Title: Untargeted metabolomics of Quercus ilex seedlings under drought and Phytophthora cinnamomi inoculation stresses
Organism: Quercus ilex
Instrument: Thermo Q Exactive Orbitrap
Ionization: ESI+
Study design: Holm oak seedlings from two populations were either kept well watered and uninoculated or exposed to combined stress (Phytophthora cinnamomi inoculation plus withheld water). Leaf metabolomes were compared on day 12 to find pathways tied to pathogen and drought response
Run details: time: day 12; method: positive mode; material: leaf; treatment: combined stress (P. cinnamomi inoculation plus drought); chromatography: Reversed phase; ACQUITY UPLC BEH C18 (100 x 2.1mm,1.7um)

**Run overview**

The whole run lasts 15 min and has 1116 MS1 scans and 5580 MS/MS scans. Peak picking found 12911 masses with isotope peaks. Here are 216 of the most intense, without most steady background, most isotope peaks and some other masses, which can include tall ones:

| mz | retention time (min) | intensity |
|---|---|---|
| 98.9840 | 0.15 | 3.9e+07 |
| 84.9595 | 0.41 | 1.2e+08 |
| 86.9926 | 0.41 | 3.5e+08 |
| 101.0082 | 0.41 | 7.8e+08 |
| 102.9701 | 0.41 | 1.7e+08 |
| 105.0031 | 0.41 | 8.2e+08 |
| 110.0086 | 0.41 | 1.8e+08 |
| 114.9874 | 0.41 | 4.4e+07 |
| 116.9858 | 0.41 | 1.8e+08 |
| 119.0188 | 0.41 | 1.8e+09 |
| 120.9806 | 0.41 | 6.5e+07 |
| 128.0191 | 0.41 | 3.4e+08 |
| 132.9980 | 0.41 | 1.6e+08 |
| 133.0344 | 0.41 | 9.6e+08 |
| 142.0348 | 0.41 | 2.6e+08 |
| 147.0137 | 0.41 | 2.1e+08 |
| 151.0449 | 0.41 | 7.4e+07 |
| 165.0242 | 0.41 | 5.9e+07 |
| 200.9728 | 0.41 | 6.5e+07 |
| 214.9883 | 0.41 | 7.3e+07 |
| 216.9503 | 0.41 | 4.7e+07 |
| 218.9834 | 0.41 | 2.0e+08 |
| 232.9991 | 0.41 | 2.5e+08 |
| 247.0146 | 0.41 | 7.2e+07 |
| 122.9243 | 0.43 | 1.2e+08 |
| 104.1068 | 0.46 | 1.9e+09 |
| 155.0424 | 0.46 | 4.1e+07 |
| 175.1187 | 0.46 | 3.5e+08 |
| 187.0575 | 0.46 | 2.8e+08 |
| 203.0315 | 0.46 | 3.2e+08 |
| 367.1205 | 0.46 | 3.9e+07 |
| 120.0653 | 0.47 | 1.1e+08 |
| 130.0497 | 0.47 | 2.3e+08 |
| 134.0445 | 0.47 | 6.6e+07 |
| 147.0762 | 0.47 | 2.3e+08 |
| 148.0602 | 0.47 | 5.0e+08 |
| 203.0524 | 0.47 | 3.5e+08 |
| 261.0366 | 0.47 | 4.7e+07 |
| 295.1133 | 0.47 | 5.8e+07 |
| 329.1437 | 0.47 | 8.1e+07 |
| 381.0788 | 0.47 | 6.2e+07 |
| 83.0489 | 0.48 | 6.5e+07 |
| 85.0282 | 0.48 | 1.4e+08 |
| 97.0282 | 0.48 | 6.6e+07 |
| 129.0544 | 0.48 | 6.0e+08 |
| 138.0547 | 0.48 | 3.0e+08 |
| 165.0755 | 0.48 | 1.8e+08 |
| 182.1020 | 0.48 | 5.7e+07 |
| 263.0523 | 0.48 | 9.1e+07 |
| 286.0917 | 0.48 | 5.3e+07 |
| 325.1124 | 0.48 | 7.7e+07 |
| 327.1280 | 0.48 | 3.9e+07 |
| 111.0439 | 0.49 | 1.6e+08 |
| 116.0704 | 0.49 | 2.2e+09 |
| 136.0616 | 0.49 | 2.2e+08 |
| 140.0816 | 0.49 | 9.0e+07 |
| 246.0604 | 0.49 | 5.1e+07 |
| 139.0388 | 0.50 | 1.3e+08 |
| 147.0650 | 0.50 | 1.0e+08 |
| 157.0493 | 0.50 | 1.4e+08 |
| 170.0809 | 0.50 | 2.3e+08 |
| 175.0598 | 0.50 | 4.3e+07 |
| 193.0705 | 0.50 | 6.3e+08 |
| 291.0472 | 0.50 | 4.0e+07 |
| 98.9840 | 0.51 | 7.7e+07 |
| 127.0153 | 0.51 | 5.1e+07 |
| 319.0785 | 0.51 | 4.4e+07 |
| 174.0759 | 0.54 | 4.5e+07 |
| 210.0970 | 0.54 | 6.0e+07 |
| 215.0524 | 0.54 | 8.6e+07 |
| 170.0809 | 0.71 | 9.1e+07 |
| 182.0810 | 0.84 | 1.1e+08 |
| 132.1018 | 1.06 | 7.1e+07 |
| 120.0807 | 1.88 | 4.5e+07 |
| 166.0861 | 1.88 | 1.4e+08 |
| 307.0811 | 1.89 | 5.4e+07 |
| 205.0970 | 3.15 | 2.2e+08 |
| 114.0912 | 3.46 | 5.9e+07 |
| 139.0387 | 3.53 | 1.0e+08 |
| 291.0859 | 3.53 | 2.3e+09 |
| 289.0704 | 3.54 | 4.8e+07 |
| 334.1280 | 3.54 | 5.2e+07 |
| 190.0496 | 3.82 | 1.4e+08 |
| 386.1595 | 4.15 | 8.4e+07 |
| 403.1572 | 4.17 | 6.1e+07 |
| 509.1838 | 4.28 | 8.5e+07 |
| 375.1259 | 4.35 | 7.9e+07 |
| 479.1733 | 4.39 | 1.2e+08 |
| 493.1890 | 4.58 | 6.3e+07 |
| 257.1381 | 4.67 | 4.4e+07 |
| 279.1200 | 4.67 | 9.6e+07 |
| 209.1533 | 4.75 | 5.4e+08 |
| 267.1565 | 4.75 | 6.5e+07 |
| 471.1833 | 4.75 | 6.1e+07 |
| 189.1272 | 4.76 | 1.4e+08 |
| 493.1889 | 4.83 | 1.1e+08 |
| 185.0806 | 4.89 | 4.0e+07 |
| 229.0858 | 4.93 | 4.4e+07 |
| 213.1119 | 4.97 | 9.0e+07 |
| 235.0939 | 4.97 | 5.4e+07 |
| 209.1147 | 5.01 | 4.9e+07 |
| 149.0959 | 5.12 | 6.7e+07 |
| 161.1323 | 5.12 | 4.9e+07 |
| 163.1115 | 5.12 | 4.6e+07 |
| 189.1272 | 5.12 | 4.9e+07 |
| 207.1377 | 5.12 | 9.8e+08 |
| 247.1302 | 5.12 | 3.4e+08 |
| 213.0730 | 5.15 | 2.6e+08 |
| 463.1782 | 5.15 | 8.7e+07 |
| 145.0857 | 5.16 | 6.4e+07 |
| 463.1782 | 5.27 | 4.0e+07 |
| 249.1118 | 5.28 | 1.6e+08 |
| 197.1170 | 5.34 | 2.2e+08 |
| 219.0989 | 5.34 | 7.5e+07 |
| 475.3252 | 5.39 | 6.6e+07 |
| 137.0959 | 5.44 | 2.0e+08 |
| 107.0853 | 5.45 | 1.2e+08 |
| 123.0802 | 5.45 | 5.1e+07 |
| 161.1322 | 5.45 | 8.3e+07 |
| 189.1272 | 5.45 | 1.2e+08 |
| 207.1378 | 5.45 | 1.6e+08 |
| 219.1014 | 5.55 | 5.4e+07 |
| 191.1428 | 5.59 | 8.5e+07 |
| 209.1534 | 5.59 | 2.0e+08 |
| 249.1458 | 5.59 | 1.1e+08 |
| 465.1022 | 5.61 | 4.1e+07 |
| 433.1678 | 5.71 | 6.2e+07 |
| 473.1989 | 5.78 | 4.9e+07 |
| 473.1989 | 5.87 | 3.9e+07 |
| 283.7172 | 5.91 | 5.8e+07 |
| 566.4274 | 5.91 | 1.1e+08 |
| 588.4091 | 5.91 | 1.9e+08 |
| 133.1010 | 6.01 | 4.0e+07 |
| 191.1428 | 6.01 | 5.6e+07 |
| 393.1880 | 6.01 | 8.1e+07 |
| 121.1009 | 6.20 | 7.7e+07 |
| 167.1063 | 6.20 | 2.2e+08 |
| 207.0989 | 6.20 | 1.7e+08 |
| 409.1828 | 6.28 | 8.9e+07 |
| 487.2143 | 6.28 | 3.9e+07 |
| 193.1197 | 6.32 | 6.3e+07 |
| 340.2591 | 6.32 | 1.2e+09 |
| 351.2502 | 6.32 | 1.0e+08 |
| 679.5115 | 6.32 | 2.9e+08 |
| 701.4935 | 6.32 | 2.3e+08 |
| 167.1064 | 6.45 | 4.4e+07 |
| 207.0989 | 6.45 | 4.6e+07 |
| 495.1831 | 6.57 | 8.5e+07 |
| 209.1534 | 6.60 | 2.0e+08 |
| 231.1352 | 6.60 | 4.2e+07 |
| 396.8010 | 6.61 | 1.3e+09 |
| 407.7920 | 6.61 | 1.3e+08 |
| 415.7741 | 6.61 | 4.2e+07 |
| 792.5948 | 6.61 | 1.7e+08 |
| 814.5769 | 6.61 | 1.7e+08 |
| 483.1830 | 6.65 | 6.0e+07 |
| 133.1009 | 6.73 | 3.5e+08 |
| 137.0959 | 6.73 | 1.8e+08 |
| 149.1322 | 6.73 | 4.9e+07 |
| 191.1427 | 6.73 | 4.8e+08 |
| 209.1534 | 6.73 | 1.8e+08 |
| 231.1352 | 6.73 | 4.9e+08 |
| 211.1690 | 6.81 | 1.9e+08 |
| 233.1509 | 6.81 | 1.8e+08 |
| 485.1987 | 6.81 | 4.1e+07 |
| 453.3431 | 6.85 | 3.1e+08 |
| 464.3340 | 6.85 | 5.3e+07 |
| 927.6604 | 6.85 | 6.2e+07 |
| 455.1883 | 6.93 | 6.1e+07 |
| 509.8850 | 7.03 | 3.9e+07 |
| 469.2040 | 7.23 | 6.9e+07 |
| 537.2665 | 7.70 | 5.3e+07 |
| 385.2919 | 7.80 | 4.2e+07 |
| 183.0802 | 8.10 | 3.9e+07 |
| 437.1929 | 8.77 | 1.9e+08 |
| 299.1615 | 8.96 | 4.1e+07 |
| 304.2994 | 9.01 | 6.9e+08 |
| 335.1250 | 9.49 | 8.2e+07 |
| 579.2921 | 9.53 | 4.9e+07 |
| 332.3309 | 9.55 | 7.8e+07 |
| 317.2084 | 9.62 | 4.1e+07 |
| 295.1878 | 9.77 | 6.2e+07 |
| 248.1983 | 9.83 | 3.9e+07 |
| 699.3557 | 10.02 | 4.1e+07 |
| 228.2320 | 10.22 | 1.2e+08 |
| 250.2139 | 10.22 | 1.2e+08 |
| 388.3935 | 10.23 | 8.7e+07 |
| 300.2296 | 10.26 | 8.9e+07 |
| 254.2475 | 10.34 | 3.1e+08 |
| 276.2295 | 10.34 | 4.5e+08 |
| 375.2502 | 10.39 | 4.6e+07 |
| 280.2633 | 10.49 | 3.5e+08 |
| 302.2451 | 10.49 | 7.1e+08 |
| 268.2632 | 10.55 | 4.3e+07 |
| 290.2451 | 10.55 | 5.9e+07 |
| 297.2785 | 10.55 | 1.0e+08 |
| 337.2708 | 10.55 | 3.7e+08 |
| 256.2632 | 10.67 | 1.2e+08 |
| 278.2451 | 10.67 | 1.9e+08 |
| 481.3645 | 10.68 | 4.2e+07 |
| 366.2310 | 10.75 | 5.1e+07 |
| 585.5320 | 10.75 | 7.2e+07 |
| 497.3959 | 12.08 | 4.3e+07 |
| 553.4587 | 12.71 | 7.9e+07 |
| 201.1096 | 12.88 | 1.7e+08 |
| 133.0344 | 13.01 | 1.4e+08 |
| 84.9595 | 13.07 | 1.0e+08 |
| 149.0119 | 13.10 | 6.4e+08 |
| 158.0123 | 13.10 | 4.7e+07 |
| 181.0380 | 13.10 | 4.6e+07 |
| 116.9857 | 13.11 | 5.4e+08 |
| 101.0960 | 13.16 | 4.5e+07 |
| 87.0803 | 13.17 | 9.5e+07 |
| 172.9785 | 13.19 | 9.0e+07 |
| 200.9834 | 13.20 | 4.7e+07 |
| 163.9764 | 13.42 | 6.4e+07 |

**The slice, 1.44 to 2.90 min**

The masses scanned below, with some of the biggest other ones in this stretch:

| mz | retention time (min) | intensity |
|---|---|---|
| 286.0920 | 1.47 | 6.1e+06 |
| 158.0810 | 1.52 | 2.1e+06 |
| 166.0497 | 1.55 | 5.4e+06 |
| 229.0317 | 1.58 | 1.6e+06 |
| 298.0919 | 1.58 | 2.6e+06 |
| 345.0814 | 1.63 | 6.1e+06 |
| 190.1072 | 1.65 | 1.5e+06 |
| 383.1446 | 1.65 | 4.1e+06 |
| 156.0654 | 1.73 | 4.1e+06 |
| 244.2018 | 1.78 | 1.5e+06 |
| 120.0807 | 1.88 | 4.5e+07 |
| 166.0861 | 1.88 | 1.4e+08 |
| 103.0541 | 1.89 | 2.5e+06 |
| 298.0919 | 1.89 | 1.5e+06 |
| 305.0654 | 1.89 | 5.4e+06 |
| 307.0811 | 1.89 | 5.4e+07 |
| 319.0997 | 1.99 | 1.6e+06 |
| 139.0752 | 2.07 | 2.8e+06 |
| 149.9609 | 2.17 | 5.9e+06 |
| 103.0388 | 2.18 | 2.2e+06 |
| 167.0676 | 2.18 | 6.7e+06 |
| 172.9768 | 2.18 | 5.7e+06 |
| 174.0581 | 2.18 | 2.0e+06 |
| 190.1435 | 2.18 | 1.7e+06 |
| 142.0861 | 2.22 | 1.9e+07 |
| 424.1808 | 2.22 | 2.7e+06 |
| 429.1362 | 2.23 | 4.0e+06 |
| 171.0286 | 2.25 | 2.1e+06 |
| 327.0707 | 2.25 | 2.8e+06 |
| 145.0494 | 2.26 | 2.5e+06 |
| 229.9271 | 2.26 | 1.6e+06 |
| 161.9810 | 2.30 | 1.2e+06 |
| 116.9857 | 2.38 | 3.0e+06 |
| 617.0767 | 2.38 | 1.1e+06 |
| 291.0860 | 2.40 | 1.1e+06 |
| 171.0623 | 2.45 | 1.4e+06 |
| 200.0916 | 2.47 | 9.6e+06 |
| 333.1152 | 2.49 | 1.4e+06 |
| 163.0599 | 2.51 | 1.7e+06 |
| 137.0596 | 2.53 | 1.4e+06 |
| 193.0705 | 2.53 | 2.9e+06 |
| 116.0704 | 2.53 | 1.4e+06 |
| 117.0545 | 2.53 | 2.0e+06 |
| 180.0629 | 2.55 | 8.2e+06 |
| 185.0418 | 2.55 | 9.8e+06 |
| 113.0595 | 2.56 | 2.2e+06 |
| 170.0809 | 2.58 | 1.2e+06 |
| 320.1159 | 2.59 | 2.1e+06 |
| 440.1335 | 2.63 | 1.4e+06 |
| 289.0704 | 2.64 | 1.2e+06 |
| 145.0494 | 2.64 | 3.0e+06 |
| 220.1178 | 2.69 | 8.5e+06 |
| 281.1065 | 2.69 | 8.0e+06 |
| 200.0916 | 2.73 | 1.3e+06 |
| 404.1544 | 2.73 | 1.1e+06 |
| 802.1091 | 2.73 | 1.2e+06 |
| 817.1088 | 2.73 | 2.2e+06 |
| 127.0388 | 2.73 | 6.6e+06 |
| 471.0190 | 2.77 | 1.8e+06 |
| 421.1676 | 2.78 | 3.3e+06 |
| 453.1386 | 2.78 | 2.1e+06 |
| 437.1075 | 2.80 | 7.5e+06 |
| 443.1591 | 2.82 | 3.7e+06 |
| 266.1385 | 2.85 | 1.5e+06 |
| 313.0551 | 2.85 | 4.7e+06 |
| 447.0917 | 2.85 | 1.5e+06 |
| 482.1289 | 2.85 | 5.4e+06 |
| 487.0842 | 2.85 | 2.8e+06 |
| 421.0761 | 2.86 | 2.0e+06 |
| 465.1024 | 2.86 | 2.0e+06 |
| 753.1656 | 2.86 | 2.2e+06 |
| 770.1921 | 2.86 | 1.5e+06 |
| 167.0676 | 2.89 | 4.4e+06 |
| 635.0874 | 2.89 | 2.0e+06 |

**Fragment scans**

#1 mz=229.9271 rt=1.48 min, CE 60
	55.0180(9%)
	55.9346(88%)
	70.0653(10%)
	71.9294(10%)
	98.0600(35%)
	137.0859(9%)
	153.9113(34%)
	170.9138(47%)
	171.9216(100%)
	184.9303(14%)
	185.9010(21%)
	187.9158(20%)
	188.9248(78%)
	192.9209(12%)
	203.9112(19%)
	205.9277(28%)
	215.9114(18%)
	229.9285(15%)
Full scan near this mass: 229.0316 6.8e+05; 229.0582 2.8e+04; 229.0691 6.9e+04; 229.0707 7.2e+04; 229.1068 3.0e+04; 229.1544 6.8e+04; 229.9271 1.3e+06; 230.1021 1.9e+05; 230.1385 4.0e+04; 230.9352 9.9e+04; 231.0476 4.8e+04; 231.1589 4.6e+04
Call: Likely inorganic or metal-containing ion.

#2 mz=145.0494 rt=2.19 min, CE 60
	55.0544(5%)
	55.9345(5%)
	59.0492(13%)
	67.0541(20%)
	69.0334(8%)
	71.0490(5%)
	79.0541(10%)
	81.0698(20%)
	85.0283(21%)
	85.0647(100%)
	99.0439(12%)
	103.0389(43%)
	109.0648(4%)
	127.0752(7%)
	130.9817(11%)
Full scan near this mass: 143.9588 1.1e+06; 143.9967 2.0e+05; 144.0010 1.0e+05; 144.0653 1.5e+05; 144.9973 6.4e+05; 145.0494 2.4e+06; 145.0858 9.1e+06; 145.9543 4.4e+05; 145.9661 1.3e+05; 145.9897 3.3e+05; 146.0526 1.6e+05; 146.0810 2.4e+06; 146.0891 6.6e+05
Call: The ion is C6H9O4+.
Fragment ions: 55.0544 = C4H7+ (loss of C2H2O4); 59.0492 = C3H7O+ (loss of C3H2O3); 67.0541 = C5H7+ (loss of CH2O4); 69.0334 = C4H5O+ (loss of C2H4O3); 71.0490 = C4H7O+ (loss of C2H2O3); 85.0283 = C4H5O2+ (loss of C2H4O2); 99.0439 = C5H7O2+ (loss of CH2O2); 103.0389 = C4H7O3+ (loss of C2H2O)

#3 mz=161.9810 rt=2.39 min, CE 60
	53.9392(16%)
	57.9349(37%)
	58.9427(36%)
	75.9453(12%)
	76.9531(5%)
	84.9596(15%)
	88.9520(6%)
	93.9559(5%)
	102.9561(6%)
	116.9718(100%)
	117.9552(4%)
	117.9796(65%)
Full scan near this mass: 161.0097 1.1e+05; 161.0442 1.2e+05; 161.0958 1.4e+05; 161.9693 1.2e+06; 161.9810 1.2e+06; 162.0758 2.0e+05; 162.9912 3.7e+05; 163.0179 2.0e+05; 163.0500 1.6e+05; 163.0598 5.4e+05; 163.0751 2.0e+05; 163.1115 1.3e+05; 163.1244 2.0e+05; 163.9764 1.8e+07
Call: Likely inorganic or metal-containing ion. The spectrum may be mixed.

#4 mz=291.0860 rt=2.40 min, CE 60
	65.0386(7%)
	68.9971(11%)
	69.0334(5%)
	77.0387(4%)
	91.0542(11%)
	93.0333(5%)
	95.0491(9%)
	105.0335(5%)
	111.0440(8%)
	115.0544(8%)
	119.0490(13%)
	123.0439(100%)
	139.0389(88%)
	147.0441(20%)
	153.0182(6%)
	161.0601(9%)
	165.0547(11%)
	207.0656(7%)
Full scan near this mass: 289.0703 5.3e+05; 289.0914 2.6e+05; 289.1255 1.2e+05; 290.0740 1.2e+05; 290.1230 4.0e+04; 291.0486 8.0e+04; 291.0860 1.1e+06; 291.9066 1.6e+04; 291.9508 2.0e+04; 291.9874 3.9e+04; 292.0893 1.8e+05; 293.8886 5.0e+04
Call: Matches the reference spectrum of epicatechin. Formula C15H14O6, ion [M+H]+, structure C1c2c(O)cc(O)cc2OC(c2ccc(O)c(O)c2)C1O. Could also be 3`,4,4`,5,7-Pentahydroxyflavan (Oc1cc(O)c2c(c1)OC(c1ccc(O)c(O)c1)CC2O). Belongs to Phenylpropanoids and polyketides > Flavonoids.
Fragment ions: 65.0386 = C5H5+; 68.9971 = C3HO2+; 69.0334 = C4H5O+; 77.0387 = C6H5+; 91.0542 = C7H7+; 93.0333 = C6H5O+; 95.0491 = C6H7O+; 105.0335 = C7H5O+; 111.0440 = C6H7O2+; 115.0544 = C9H7+; 119.0490 = C8H7O+; 123.0439 = C7H7O2+; 139.0389 = C7H7O3+; 147.0441 = C9H7O2+; 161.0601 = C10H9O2+; 165.0547 = C9H9O3+

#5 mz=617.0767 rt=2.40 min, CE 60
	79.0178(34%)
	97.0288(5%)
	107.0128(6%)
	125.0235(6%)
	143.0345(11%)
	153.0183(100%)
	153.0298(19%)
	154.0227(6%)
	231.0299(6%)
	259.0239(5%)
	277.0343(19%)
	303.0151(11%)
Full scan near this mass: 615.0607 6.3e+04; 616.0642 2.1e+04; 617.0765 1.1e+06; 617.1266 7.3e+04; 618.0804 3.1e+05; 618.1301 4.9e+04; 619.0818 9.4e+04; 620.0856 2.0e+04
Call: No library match. No confident formula. Low-mass fragments fit 125.0235 C6H5O3+, 97.0288 C5H5O2+, 79.0178 C5H3O+.

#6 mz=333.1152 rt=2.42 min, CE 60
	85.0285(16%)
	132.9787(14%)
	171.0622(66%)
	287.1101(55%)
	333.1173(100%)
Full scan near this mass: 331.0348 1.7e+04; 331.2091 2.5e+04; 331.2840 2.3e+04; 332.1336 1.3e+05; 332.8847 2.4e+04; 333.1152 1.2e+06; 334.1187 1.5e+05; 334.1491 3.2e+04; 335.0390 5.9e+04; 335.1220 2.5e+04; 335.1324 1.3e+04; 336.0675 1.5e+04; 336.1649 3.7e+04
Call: The ion is C12H22NaO9+.
Fragment ions: 85.0285 = C4H5O2+; 171.0622 = C6H12NaO4+; 287.1101 = C11H20NaO7+ (loss of CH2O2); 333.1173 = C12H22NaO9+ precursor

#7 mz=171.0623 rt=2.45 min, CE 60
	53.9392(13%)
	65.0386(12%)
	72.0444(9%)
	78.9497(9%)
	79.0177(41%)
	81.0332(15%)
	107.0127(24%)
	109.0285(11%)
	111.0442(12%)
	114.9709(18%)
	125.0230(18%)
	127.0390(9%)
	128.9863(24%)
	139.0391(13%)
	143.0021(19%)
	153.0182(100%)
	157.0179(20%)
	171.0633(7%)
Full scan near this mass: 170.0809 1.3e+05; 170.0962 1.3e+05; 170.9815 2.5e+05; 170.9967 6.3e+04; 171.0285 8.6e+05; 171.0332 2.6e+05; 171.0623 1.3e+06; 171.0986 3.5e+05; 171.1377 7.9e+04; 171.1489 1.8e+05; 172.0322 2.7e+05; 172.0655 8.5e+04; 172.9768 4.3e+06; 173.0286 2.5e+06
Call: Elutes with scan 6, which has this ion among its fragments, so it may be a piece broken off in the ion source. Going by this scan only: The ion is C6H12NaO4+. May be an in-source fragment. Some main peaks are unassigned, so the spectrum may be mixed. The spectrum may be mixed.

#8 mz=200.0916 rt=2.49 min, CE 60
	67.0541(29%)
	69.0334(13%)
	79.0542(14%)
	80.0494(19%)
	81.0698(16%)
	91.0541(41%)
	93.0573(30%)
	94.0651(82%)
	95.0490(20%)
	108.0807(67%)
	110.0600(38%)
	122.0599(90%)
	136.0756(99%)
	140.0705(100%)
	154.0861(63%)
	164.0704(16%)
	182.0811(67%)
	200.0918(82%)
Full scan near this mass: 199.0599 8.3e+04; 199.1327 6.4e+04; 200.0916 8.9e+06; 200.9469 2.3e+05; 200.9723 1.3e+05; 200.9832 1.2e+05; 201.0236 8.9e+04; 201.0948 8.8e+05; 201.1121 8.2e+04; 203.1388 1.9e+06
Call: The ion is C9H14NO4+.
Fragment ions: 67.0541 = C5H7+; 69.0334 = C4H5O+; 79.0542 = C6H7+; 80.0494 = C5H6N+; 81.0698 = C6H9+; 91.0541 = C7H7+; 93.0573 = C6H7N+•; 94.0651 = C6H8N+; 95.0490 = C6H7O+; 108.0807 = C7H10N+ (loss of C2H4O4); 110.0600 = C6H8NO+ (loss of C3H6O3); 122.0599 = C7H8NO+ (loss of C2H6O3); 136.0756 = C8H10NO+ (loss of CH2O2 + H2O); 140.0705 = C7H10NO2+ (loss of C2H4O2); 154.0861 = C8H12NO2+ (loss of CH2O2); 164.0704 = C9H10NO2+ (loss of 2 H2O); 182.0811 = C9H12NO3+ (loss of H2O); 200.0918 = C9H14NO4+ precursor

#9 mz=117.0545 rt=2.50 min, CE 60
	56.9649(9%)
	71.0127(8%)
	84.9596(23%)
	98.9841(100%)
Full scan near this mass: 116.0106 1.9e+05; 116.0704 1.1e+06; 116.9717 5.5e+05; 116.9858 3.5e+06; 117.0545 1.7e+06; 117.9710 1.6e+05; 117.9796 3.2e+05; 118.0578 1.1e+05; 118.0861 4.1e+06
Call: Ion C5H9O3+, likely [M+H]+ of C5H8O3; structure open. Some main peaks are unassigned, so the spectrum may be mixed. The spectrum may be mixed.

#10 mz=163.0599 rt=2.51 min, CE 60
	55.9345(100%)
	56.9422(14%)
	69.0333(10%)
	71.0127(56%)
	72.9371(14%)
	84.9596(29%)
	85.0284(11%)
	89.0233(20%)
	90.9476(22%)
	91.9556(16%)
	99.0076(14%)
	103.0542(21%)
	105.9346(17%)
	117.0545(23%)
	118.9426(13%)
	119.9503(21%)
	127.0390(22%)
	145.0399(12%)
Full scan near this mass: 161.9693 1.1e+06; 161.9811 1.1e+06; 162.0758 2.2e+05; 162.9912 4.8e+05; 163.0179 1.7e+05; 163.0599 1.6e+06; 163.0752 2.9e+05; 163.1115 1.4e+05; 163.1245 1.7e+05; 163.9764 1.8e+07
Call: The ion is C6H11O5+. Some main peaks are unassigned, so the spectrum may be mixed. The spectrum may be mixed.

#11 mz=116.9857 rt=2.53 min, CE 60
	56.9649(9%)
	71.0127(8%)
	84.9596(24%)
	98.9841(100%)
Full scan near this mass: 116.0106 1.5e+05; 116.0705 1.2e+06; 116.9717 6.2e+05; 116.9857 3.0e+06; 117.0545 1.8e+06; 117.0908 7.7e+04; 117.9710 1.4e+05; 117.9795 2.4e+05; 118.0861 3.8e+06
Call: Likely inorganic or metal-containing ion.

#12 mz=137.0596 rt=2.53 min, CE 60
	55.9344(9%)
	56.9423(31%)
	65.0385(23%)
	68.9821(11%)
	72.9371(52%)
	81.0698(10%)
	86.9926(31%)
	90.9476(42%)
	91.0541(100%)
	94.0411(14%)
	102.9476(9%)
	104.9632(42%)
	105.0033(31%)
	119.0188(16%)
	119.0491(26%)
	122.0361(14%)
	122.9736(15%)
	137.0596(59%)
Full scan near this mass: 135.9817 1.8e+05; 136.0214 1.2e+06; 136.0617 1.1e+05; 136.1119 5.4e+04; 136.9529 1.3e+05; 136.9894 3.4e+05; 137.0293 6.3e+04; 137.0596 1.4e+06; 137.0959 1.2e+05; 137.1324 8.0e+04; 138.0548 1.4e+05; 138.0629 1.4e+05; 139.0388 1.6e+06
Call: The ion is C8H9O2+. A better scan would help confirm this. Some main peaks are unassigned, so the spectrum may be mixed.

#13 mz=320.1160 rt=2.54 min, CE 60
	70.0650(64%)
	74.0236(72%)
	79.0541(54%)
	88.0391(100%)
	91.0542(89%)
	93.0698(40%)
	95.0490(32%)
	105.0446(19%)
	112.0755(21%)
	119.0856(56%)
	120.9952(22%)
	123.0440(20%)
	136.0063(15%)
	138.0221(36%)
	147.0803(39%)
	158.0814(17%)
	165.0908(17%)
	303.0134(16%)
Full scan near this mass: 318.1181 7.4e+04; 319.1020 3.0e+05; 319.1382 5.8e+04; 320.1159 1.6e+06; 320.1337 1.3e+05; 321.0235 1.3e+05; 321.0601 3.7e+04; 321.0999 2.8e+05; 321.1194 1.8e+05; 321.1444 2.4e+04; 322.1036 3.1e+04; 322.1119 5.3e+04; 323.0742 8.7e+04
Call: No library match. Formula candidates: C13H22NO6S+ 0.87. If C13H22NO6S+: fragment formulas: 165.0908 C10H13O2+, 158.0814 C7H12NO3+, 147.0803 C10H11O+, 138.0221 C3H8NO3S+, 136.0063 C3H6NO3S+, 123.0440 C7H7O2+, 120.9952 C3H5O3S+, 119.0856 C9H11+, 112.0755 C6H10NO+, 95.0490 C6H7O+, 93.0698 C7H9+, 91.0542 C7H7+, 88.0391 C3H6NO2+, 79.0541 C6H7+, 74.0236 C2H4NO2+, 70.0650 C4H8N+.

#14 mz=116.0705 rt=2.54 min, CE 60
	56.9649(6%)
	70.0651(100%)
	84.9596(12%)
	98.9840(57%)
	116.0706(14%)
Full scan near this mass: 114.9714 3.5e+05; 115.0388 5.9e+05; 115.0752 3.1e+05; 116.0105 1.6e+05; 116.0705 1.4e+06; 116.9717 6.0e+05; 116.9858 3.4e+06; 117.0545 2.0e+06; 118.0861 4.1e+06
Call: Ion C5H10NO2+, likely [M+H]+ of C5H9NO2; structure open. Class: Carboxylic acids and derivatives. A better scan would help confirm this.
Ranked candidates for C5H9NO2 [M+H]+: 0.20 Proline, O=C(O)C1CCCN1; 0.04 Allylglycine, C=CCC(N)C(=O)O; 0.76 other
Fragment ions: 70.0651 = C4H8N+ (loss of CH2O2); 116.0706 = C5H10NO2+ precursor

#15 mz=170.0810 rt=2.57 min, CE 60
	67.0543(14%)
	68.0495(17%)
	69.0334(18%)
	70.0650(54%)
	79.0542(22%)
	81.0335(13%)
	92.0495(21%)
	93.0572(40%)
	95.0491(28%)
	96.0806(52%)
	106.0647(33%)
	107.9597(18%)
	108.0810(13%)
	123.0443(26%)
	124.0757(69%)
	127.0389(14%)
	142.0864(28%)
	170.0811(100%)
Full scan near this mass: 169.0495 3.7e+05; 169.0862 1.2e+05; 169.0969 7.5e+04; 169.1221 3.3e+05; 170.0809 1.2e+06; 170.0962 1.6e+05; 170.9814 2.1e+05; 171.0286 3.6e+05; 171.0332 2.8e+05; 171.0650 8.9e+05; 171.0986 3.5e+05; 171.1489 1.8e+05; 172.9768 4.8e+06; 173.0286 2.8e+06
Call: The ion is C8H12NO3+.
Fragment ions: 67.0543 = C5H7+; 68.0495 = C4H6N+; 69.0334 = C4H5O+; 70.0650 = C4H8N+; 79.0542 = C6H7+ (loss of C2H5NO3); 81.0335 = C5H5O+ (loss of C3H7NO2); 92.0495 = C6H6N+ (loss of C2H6O3); 93.0572 = C6H7N+•; 95.0491 = C6H7O+ (loss of C2H5NO2); 96.0806 = C6H10N+ (loss of C2H2O3); 106.0647 = C7H8N+ (loss of CH2O2 + H2O); 108.0810 = C7H10N+ (loss of CH2O3); 123.0443 = C7H7O2+ (loss of CH5NO); 124.0757 = C7H10NO+ (loss of CH2O2); 127.0389 = C6H7O3+ (loss of C2H5N); 142.0864 = C7H12NO2+ (loss of CO); 170.0811 = C8H12NO3+ precursor

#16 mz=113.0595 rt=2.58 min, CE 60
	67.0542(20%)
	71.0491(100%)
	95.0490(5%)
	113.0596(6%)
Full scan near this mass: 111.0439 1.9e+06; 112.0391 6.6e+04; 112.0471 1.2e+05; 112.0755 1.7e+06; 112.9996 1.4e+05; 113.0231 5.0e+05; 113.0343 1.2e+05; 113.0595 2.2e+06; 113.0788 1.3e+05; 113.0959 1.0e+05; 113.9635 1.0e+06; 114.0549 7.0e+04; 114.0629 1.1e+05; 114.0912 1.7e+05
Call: Ion C6H9O2+, likely [M+H]+ of C6H8O2; structure open.
Fragment ions: 67.0542 = C5H7+ (loss of CH2O2); 71.0491 = C4H7O+ (loss of C2H2O); 95.0490 = C6H7O+ (loss of H2O); 113.0596 = C6H9O2+ precursor

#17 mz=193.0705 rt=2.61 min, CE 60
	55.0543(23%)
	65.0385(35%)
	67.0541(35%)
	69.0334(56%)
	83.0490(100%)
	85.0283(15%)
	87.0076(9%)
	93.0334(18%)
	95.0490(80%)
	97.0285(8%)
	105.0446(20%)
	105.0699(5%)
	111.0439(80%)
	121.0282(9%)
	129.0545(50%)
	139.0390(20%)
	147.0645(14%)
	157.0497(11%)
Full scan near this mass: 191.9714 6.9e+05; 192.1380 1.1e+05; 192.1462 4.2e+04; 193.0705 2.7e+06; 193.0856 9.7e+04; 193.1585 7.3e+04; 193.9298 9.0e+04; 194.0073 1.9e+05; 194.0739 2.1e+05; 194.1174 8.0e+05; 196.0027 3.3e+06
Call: Level 2: Quinic acid | C7H12O6 | [M+H]+ | C1C(O)C(O)C(O)CC1(O)C(=O)O. Compound class: Organic oxygen compounds / Organooxygen compounds.
Fragment ions: 55.0543 = C4H7+; 65.0385 = C5H5+; 67.0541 = C5H7+; 69.0334 = C4H5O+; 83.0490 = C5H7O+; 85.0283 = C4H5O2+; 87.0076 = C3H3O3+; 93.0334 = C6H5O+; 95.0490 = C6H7O+; 97.0285 = C5H5O2+; 111.0439 = C6H7O2+; 121.0282 = C7H5O2+; 129.0545 = C6H9O3+ (loss of CH2O2 + H2O); 139.0390 = C7H7O3+ (loss of 3 H2O); 147.0645 = C6H11O4+ (loss of CH2O2)

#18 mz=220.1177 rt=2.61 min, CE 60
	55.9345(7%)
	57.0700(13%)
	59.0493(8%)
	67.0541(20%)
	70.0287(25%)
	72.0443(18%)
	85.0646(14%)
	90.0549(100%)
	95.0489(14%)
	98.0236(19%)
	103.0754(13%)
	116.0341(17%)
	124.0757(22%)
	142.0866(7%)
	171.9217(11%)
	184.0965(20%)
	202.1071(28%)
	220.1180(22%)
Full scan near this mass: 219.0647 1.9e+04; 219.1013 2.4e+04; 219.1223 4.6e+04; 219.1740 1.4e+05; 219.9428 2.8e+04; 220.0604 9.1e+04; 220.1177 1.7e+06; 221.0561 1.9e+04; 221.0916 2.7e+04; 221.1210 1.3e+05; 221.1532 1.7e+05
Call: pantothenic acid, C9H17NO5, [M+H]+, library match (level 2). SMILES CC(C)(CO)C(O)C(=O)NCCC(=O)O. (Organic oxygen compounds / Organooxygen compounds).
Fragment ions: 57.0700 = C4H9+; 59.0493 = C3H7O+; 67.0541 = C5H7+; 70.0287 = C3H4NO+; 72.0443 = C3H6NO+; 85.0646 = C5H9O+; 90.0549 = C3H8NO2+; 95.0489 = C6H7O+; 98.0236 = C4H4NO2+; 103.0754 = C5H11O2+ (*C(O)C(C)(C)CO); 116.0341 = C4H6NO3+ (*C(=O)NCCC(=O)O); 124.0757 = C7H10NO+; 142.0866 = C7H12NO2+ (loss of C2H6O3); 184.0965 = C9H14NO3+ (loss of 2 H2O); 202.1071 = C9H16NO4+ (loss of H2O); 220.1180 = C9H18NO5+ precursor

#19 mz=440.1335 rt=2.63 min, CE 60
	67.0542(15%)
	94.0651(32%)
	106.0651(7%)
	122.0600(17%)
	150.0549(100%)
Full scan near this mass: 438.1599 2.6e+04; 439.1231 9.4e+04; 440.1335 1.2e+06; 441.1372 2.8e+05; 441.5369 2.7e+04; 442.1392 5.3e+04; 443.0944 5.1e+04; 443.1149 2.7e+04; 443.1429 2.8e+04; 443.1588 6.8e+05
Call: Level 4: C23H22NO8+.
Fragment ions: 67.0542 = C5H7+; 94.0651 = C6H8N+; 106.0651 = C7H8N+; 122.0600 = C7H8NO+; 150.0549 = C8H8NO2+

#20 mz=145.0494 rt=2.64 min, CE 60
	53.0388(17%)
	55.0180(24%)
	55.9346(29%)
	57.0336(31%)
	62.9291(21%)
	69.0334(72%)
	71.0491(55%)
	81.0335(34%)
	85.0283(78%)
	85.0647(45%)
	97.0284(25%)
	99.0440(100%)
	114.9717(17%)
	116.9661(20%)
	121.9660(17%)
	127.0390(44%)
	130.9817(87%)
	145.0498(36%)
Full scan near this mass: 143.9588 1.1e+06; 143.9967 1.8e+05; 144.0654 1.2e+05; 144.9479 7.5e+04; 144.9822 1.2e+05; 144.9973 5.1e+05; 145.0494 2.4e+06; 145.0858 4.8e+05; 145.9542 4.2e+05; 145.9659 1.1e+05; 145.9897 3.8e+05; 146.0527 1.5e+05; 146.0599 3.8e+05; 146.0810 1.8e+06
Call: The ion is C6H9O4+.
Fragment ions: 53.0388 = C4H5+ (loss of C2H4O4); 55.0180 = C3H3O+ (loss of C3H6O3); 57.0336 = C3H5O+ (loss of C3H4O3); 69.0334 = C4H5O+ (loss of C2H4O3); 71.0491 = C4H7O+ (loss of C2H2O3); 81.0335 = C5H5O+ (loss of CH2O2 + H2O); 85.0283 = C4H5O2+ (loss of C2H4O2); 97.0284 = C5H5O2+ (loss of CH4O2); 99.0440 = C5H7O2+ (loss of CH2O2); 127.0390 = C6H7O3+ (loss of H2O); 145.0498 = C6H9O4+ precursor

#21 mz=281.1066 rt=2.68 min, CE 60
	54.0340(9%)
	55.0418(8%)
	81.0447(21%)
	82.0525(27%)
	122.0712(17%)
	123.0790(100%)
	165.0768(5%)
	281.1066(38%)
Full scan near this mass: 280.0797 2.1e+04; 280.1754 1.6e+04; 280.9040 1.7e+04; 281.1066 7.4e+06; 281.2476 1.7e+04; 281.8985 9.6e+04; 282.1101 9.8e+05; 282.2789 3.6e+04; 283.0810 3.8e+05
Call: Ion C12H17N4O2S+, likely [M+H]+ of C12H16N4O2S; structure open.
Ranked candidates for C12H16N4O2S [M+H]+: 0.50 Cc1ncc(Cn2c(C)c(CCO)sc2=O)c(N)n1; 0.50 other
Fragment ions: 54.0340 = C3H4N+; 81.0447 = C4H5N2+; 122.0712 = C6H8N3+; 123.0790 = C6H9N3+•; 165.0768 = C7H9N4O+; 281.1066 = C12H17N4O2S+ precursor

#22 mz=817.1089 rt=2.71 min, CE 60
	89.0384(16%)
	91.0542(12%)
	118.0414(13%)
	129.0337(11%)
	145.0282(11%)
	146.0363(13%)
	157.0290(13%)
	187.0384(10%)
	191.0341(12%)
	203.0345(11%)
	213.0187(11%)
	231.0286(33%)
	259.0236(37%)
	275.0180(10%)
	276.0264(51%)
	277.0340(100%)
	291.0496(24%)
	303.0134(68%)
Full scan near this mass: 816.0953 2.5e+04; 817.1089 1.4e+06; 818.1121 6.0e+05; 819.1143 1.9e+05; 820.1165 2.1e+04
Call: Best ion formula, uncertain: C35H29O23+. Class: Tannins.
Fragment ions: 89.0384 = C7H5+; 91.0542 = C7H7+; 118.0414 = C8H6O+•; 129.0337 = C9H5O+; 145.0282 = C9H5O2+; 146.0363 = C9H6O2+•; 187.0384 = C11H7O3+; 191.0341 = C10H7O4+; 203.0345 = C11H7O4+; 231.0286 = C12H7O5+; 259.0236 = C13H7O6+; 275.0180 = C13H7O7+; 276.0264 = C13H8O7+•; 277.0340 = C13H9O7+; 291.0496 = C14H11O7+

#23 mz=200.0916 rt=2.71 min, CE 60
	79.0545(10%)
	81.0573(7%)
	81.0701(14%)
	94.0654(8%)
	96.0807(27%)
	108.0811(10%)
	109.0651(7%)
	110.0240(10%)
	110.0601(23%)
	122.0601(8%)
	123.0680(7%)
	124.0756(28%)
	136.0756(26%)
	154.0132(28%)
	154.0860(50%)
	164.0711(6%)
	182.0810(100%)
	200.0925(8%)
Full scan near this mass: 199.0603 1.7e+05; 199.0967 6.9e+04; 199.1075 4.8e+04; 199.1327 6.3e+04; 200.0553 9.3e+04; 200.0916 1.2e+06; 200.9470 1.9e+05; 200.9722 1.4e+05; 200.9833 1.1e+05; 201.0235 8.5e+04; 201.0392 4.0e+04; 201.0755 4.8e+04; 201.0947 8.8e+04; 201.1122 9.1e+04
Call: Ion C9H14NO4+, likely [M+H]+ of C9H13NO4; structure open.
Fragment ions: 79.0545 = C6H7+; 81.0701 = C6H9+; 94.0654 = C6H8N+; 96.0807 = C6H10N+; 108.0811 = C7H10N+ (loss of C2H4O4); 109.0651 = C7H9O+ (loss of C2H5NO3); 110.0240 = C5H4NO2+ (loss of C4H10O2); 110.0601 = C6H8NO+ (loss of C3H6O3); 122.0601 = C7H8NO+ (loss of C2H6O3); 124.0756 = C7H10NO+ (loss of C2H4O3); 136.0756 = C8H10NO+ (loss of CH2O2 + H2O); 154.0860 = C8H12NO2+ (loss of CH2O2); 164.0711 = C9H10NO2+ (loss of 2 H2O); 182.0810 = C9H12NO3+ (loss of H2O); 200.0925 = C9H14NO4+ precursor

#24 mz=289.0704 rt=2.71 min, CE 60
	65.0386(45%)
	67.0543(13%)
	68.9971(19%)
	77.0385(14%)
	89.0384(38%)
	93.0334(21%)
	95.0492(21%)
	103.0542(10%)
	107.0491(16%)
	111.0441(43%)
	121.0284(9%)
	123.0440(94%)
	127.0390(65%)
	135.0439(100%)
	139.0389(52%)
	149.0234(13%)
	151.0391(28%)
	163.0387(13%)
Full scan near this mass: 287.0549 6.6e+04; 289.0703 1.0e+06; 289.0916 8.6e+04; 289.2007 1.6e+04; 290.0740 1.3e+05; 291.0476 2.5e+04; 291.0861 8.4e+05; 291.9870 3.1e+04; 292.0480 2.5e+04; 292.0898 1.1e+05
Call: Ion C15H13O6+, likely [M+H]+ of C15H12O6; structure open.
Ranked candidates for C15H12O6 [M+H]+: 0.12 2-(3,4-dihydroxyphenyl)-2H-chromene-3,5,7-triol, OC1=Cc2c(O)cc(O)cc2OC1c1ccc(O)c(O)c1; 0.06 Oc1ccc2c(c1)OC1c3c(O)cc(O)cc3OC2C1O; 0.05 2-(2,6-dihydroxyphenyl)-5,7-dihydroxy-4H-chromen-3-one, O=C1Cc2c(O)cc(O)cc2OC1c1c(O)cccc1O; 0.77 other
Fragment ions: 65.0386 = C5H5+; 67.0543 = C5H7+; 68.9971 = C3HO2+; 77.0385 = C6H5+; 89.0384 = C7H5+; 93.0334 = C6H5O+; 95.0492 = C6H7O+; 103.0542 = C8H7+; 107.0491 = C7H7O+; 111.0441 = C6H7O2+; 121.0284 = C7H5O2+; 123.0440 = C7H7O2+; 127.0390 = C6H7O3+; 135.0439 = C8H7O2+; 139.0389 = C7H7O3+; 149.0234 = C8H5O3+; 151.0391 = C8H7O3+; 163.0387 = C9H7O3+

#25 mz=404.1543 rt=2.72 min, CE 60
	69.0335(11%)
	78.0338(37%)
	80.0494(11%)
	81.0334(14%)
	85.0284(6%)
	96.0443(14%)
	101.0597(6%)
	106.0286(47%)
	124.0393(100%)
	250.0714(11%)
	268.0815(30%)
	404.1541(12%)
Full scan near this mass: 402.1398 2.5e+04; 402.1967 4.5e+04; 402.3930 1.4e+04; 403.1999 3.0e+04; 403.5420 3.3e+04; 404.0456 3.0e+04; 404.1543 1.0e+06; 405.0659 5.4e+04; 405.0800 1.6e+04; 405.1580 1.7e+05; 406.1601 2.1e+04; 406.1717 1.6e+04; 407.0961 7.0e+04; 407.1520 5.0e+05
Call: Ion C17H26NO10+, likely [M+H]+ of C17H25NO10; structure open.
Fragment ions: 69.0335 = C4H5O+; 78.0338 = C5H4N+; 80.0494 = C5H6N+; 81.0334 = C5H5O+; 85.0284 = C4H5O2+; 96.0443 = C5H6NO+; 101.0597 = C5H9O2+; 106.0286 = C6H4NO+; 124.0393 = C6H6NO2+; 268.0815 = C12H14NO6+; 404.1541 = C17H26NO10+ precursor

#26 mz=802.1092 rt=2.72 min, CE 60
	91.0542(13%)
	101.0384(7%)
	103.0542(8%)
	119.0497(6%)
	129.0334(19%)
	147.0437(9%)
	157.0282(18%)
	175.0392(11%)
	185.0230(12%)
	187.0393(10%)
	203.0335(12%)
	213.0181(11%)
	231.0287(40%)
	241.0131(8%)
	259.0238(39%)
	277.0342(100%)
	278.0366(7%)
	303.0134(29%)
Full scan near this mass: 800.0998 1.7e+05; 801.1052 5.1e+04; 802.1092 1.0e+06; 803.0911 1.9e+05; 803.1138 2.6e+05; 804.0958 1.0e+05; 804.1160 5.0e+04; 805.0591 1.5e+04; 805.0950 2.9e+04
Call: [M+NH4]+ of C34H24O22; a weak lead is Pedunculagin, O=C1OCC2OC(O)C3OC(=O)c4cc(O)c(O)c(O)c4-c4c(cc(O)c(O)c4O)C(=O)OC3C2OC(=O)c2cc(O)c(O)c(O)c2-c2c1cc(O)c(O)c2O or something close to it. Class: Tannins.
Ranked candidates for C34H24O22 [M+NH4]+: 0.12 Pedunculagin, O=C1OCC2OC(O)C3OC(=O)c4cc(O)c(O)c(O)c4-c4c(cc(O)c(O)c4O)C(=O)OC3C2OC(=O)c2cc(O)c(O)c(O)c2-c2c1cc(O)c(O)c2O; 0.88 other
Fragment ions: 91.0542 = C7H7+; 101.0384 = C8H5+; 103.0542 = C8H7+; 119.0497 = C8H7O+; 129.0334 = C9H5O+; 147.0437 = C9H7O2+; 175.0392 = C10H7O3+; 187.0393 = C11H7O3+; 203.0335 = C11H7O4+; 231.0287 = C12H7O5+; 259.0238 = C13H7O6+; 277.0342 = C13H9O7+

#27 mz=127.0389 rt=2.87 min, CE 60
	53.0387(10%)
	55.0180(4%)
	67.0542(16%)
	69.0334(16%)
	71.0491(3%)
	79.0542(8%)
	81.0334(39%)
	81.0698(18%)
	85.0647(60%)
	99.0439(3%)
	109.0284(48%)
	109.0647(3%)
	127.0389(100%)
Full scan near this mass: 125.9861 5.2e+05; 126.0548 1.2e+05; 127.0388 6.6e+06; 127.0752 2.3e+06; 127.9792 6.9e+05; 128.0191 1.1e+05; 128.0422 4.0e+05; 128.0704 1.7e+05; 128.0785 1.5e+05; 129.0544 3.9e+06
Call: The ion is C6H7O3+.
Fragment ions: 53.0387 = C4H5+ (loss of C2H2O3); 55.0180 = C3H3O+ (loss of C3H4O2); 69.0334 = C4H5O+ (loss of C2H2O2); 71.0491 = C4H7O+ (loss of C2O2); 81.0334 = C5H5O+ (loss of CH2O2); 99.0439 = C5H7O2+ (loss of CO); 109.0284 = C6H5O2+ (loss of H2O); 127.0389 = C6H7O3+ precursor

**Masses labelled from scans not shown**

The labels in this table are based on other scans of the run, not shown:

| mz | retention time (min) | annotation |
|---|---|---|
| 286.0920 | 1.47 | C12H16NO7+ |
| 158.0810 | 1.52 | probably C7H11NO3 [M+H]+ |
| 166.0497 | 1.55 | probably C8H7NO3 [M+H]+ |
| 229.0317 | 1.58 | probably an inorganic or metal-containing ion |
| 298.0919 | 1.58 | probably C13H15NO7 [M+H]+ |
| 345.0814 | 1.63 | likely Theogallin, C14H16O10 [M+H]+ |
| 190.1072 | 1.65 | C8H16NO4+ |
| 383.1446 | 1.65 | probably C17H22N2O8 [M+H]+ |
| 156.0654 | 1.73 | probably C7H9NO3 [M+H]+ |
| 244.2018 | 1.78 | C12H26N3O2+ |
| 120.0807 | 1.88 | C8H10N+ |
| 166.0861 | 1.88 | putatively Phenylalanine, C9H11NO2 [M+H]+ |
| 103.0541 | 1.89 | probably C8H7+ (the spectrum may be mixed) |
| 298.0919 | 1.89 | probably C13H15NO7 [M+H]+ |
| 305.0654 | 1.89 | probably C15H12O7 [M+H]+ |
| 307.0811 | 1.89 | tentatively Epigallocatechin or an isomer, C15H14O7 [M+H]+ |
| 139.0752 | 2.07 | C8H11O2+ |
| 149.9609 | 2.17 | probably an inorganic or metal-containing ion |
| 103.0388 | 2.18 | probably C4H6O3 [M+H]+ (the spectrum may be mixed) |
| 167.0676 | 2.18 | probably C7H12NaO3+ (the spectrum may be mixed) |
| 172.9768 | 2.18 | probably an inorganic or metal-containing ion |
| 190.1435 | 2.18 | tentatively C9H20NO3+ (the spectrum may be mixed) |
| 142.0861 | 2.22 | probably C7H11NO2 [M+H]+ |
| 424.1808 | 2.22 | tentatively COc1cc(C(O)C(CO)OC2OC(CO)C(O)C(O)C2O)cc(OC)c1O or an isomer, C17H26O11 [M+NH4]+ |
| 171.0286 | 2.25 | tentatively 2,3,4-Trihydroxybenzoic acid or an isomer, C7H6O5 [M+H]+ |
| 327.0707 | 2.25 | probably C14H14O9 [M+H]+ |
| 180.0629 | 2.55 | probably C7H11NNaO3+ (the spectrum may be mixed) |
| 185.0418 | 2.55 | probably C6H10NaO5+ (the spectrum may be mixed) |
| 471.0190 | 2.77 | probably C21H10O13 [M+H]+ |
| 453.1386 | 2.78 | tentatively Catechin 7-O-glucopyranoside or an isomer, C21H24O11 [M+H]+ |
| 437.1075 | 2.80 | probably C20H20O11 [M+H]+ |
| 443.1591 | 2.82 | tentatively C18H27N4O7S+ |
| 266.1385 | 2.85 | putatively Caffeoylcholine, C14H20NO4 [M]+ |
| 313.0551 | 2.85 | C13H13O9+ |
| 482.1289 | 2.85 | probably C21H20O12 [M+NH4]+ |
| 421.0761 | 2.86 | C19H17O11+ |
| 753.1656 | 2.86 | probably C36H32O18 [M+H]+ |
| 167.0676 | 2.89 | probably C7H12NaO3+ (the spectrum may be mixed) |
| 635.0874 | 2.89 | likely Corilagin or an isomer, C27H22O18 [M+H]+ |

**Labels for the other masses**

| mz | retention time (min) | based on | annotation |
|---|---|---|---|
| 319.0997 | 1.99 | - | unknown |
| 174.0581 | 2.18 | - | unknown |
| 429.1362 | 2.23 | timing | probably [M+Na]+ of the molecule that gives 424.1808 (C17H26O11) |
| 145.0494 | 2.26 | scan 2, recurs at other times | C6H9O4+ (perhaps background, or a peak's tail) |
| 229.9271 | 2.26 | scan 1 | probably an inorganic or metal-containing ion |
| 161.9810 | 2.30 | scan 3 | probably an inorganic or metal-containing ion |
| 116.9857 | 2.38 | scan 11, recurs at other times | probably an inorganic or metal-containing ion (perhaps background, or a peak's tail) |
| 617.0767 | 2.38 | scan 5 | unknown |
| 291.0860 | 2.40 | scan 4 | putatively epicatechin or an isomer, C15H14O6 [M+H]+ |
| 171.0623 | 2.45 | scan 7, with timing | C6H12NaO4+, probably an in-source fragment of the molecule that gives 333.1152 (C12H22NaO9+) |
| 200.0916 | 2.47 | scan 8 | C9H14NO4+ |
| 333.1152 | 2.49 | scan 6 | C12H22NaO9+ |
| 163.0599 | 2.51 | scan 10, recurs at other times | probably C6H11O5+ (the spectrum may be mixed) (perhaps background, or a peak's tail) |
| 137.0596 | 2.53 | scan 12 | probably C8H9O2+ (the spectrum may be mixed) |
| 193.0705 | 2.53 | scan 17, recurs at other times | putatively Quinic acid, C7H12O6 [M+H]+ (perhaps background, or a peak's tail) |
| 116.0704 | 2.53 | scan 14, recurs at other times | probably C5H9NO2 [M+H]+ (perhaps background, or a peak's tail) |
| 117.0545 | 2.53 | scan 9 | probably C5H8O3 [M+H]+ (the spectrum may be mixed) |
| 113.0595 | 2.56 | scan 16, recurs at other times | probably C6H8O2 [M+H]+ (perhaps background, or a peak's tail) |
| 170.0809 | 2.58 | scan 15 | C8H12NO3+ |
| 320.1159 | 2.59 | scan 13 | unknown |
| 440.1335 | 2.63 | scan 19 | C23H22NO8+ |
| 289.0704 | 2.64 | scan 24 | probably C15H12O6 [M+H]+ |
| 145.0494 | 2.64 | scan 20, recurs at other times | C6H9O4+ (perhaps background, or a peak's tail) |
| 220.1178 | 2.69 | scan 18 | putatively pantothenic acid, C9H17NO5 [M+H]+ |
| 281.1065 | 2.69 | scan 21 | probably C12H16N4O2S [M+H]+ |
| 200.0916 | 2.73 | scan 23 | probably C9H13NO4 [M+H]+ |
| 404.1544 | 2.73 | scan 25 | probably C17H25NO10 [M+H]+ |
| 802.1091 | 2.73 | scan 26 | tentatively Pedunculagin or an isomer, C34H24O22 [M+NH4]+ |
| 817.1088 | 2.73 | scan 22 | tentatively C35H29O23+ |
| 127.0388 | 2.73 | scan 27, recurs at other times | C6H7O3+ (perhaps background, or a peak's tail) |
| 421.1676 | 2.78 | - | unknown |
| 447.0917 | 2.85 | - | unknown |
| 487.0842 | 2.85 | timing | probably [M+Na]+ of the molecule that gives 482.1289 (C21H20O12) |
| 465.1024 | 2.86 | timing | probably [M+H]+ of the molecule that gives 482.1289 (C21H20O12) |
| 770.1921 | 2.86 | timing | probably [M+NH4]+ of the molecule that gives 753.1656 (C36H32O18) |

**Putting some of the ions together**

- At 2.22 min, 2 masses probably come from one molecule, tentatively COc1cc(C(O)C(CO)OC2OC(CO)C(O)C(O)C2O)cc(OC)c1O or an isomer (C17H26O11): 424.1808 [M+NH4]+ and 429.1362 [M+Na]+.
- At 2.85 min, 3 masses probably come from one molecule, C21H20O12: 482.1289 [M+NH4]+, 465.1024 [M+H]+ and 487.0842 [M+Na]+.
- At 2.86 min, 2 masses probably come from one molecule, C36H32O18: 753.1656 [M+H]+ and 770.1921 [M+NH4]+.